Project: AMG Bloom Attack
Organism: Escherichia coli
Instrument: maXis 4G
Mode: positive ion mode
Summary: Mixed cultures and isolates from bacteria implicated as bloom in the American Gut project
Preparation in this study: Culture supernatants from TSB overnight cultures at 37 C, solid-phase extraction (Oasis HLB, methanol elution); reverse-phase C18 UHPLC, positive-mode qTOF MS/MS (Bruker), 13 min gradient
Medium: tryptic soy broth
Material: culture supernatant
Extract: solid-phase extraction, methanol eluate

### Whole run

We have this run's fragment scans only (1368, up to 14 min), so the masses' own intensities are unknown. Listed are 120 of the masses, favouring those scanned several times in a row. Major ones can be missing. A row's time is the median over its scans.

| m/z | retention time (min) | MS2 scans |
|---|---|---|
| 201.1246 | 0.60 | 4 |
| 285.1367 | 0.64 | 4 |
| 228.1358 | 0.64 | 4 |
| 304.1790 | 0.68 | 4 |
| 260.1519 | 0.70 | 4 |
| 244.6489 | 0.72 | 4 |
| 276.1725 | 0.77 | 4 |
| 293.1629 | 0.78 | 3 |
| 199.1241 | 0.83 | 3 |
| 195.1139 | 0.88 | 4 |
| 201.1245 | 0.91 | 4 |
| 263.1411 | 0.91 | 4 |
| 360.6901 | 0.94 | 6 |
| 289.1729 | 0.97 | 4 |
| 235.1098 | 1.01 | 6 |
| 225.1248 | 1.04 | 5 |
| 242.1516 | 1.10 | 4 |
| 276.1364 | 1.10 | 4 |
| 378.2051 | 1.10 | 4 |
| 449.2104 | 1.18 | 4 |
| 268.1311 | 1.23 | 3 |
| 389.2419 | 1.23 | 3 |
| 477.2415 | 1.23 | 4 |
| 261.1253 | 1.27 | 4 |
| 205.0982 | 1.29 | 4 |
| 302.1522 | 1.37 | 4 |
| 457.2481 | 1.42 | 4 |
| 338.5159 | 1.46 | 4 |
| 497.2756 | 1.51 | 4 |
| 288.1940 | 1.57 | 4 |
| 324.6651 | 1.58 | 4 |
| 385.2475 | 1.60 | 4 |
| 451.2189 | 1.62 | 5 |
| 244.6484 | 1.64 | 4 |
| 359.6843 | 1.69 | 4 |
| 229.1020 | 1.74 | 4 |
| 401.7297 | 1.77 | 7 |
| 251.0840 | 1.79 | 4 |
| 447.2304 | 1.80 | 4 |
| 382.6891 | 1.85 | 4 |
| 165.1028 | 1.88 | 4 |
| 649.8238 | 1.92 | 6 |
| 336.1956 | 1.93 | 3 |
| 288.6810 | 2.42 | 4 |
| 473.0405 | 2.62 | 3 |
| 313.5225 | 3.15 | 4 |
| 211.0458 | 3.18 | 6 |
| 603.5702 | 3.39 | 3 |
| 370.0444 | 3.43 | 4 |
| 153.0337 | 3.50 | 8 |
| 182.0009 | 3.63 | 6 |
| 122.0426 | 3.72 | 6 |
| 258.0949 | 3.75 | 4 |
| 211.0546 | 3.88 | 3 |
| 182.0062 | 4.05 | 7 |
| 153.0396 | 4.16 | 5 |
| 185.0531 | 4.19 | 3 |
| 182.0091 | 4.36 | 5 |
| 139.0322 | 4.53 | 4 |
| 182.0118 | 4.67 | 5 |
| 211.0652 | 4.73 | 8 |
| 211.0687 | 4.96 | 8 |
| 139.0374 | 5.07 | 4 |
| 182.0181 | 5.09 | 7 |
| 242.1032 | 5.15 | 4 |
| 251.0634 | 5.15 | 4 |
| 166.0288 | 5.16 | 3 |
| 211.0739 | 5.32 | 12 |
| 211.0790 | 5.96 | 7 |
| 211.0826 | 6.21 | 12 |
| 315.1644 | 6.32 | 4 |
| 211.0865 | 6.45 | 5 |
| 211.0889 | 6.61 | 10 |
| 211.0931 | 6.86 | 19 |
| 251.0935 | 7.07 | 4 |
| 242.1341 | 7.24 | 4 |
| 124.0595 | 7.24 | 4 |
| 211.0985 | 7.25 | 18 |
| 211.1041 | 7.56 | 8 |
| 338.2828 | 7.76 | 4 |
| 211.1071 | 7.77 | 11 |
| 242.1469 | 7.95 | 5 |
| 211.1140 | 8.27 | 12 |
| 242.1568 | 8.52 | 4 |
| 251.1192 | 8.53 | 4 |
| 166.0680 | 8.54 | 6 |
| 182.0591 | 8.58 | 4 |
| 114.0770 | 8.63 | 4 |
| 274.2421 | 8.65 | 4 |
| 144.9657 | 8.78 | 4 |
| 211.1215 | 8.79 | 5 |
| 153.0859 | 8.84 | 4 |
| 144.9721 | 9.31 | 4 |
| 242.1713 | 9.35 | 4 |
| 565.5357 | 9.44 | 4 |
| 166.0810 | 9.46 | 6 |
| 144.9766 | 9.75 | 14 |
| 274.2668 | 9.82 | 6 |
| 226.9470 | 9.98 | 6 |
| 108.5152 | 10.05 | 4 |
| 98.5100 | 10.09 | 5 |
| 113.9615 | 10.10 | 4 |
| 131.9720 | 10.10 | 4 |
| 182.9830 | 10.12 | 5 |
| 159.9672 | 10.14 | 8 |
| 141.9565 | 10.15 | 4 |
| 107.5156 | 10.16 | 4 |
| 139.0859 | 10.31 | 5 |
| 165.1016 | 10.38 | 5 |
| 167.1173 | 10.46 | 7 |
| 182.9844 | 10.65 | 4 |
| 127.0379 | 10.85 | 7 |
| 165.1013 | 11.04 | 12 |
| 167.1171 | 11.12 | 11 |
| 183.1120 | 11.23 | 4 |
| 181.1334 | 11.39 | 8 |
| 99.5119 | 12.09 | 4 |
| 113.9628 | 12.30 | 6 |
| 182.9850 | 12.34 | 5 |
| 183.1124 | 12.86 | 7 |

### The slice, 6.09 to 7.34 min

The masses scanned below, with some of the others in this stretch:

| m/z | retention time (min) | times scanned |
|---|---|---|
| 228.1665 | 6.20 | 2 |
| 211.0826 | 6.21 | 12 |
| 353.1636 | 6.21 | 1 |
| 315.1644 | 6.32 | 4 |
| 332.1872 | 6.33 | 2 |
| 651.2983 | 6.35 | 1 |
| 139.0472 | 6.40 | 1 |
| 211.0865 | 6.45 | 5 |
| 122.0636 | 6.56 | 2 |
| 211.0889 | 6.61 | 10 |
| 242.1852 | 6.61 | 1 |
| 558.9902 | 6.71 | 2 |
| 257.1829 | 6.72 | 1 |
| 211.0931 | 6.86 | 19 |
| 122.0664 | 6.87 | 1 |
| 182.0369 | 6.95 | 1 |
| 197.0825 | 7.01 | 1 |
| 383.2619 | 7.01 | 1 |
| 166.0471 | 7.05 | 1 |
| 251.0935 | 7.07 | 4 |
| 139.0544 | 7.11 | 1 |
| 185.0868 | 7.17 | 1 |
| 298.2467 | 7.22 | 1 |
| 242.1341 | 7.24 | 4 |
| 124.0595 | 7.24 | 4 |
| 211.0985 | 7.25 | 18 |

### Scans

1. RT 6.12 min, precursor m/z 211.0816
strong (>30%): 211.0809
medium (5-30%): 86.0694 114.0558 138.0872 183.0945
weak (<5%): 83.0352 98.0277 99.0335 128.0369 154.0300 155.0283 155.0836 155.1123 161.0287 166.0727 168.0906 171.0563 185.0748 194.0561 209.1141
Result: Fragments with one fitting formula: 114.0558 C5H8NO2+, 86.0694 C3H8N3+.

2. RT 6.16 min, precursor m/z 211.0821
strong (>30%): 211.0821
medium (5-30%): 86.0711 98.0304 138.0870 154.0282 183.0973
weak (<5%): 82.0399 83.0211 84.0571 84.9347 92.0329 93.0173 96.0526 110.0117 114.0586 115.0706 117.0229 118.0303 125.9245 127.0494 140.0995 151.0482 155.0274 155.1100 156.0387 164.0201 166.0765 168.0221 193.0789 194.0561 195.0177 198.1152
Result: Neutral losses: NH3 to 194.0561, C5H7NO3 to 82.0399.

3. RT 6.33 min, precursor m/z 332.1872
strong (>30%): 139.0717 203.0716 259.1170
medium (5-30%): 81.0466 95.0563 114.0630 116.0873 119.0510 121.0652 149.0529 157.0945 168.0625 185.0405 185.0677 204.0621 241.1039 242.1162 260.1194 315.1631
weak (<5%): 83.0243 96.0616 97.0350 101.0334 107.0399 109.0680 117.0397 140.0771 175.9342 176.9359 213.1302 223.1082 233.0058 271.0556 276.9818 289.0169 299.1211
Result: Best ion formula, uncertain: C19H26NO4+.
Fragment ions: 242.1162 C15H16NO2+ (loss of C4H10O2) | 203.0716 C12H11O3+ (loss of C7H15NO) | 121.0652 C8H9O+

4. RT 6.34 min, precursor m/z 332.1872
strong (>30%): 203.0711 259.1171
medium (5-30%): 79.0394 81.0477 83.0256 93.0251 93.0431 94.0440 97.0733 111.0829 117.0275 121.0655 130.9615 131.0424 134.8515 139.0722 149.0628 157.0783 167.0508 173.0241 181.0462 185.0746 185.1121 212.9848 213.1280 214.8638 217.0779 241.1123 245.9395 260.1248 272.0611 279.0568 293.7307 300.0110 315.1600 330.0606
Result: Best ion formula, uncertain: C19H26NO4+.
Fragment ions: 315.1600 C19H23O4+ (loss of NH3) | 260.1248 C15H18NO3+ (loss of C4H8O) | 213.1280 C15H17O+ (loss of C4H9NO3) | 203.0711 C12H11O3+ (loss of C7H15NO) | 121.0655 C8H9O+ | 79.0394 C2H7O3+

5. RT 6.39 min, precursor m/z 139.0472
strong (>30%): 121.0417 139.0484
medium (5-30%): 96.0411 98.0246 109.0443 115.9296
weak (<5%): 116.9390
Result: Neutral losses: HNCO to 96.0411.

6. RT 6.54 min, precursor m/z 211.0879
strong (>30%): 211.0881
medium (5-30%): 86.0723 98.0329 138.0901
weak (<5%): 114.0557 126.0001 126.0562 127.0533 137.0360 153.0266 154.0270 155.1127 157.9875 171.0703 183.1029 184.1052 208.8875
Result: Not annotated.

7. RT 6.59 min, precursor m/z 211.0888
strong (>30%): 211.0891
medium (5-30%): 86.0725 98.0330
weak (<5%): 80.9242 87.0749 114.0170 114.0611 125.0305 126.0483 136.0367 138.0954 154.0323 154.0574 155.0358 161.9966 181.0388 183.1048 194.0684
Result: Fragments with one fitting formula: 98.0330 C3H4N3O+.

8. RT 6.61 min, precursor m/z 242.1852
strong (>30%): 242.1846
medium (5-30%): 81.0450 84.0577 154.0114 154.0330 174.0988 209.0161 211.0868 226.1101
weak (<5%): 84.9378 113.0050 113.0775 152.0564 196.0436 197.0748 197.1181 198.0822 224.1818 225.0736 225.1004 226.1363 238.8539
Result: Best ion formula, uncertain: C12H24N3O2+. A better scan would help confirm this.

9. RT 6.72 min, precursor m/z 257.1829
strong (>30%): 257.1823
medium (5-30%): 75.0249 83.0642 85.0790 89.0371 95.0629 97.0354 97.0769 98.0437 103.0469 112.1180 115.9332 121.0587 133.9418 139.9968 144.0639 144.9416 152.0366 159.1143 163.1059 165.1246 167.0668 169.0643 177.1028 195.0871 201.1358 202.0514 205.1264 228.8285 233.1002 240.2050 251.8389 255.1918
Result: Fragments with one fitting formula: 163.1059 C6H15N2O3+, 97.0769 C5H9N2+.

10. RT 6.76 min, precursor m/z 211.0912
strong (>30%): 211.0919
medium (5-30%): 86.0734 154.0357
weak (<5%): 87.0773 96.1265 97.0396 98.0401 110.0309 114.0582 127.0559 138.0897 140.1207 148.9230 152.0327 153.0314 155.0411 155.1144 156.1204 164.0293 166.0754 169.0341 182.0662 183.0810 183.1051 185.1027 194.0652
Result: Neutral losses: NH3 to 194.0652. Fragments with one fitting formula: 97.0396 C4H5N2O+.

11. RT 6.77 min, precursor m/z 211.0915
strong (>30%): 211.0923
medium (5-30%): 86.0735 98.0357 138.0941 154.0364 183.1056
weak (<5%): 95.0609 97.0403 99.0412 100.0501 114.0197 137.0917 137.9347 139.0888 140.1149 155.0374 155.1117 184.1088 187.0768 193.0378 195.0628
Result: Neutral losses: C2H2O3 to 137.0917. Fragments with one fitting formula: 97.0403 C4H5N2O+, 95.0609 C5H7N2+.

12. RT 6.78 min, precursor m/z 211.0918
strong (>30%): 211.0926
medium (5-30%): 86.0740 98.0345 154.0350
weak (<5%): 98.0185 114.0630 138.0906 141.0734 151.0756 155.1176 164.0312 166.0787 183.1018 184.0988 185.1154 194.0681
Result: No annotation.

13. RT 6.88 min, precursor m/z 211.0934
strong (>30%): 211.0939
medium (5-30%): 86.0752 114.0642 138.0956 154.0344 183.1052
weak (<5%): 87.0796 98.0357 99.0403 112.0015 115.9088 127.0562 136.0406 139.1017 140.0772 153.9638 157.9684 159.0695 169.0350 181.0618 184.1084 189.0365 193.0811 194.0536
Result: Neutral losses: H2O to 193.0811.

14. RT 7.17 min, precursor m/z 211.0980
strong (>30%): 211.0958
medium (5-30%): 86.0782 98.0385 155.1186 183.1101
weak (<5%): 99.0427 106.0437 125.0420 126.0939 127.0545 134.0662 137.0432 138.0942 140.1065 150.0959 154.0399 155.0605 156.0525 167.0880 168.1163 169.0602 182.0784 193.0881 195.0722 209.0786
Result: Neutral losses: H2O to 193.0881.

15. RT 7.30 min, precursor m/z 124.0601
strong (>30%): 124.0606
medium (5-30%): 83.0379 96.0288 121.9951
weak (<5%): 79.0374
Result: Best ion formula, uncertain: C3H10NO4+.

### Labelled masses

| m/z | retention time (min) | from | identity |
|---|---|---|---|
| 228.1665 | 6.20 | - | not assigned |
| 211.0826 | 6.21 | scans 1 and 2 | not assigned |
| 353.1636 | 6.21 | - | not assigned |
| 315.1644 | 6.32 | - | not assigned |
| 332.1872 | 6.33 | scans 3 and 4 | tentatively C19H26NO4+ |
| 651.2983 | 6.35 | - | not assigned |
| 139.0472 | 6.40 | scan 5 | not assigned |
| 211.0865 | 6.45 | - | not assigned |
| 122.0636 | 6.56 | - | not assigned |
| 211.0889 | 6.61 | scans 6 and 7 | not assigned |
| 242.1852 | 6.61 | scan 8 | tentatively C12H24N3O2+ |
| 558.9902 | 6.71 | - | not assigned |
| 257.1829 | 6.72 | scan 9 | not assigned |
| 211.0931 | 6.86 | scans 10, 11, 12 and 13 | not assigned |
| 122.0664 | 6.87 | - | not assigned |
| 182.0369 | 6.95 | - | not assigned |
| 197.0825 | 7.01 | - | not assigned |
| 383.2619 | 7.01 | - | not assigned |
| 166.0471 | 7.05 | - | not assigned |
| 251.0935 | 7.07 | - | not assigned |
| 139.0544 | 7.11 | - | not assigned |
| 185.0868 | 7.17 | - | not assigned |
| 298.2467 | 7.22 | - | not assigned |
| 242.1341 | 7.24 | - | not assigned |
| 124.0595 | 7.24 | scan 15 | tentatively C3H10NO4+ |
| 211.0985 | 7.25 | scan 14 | not assigned |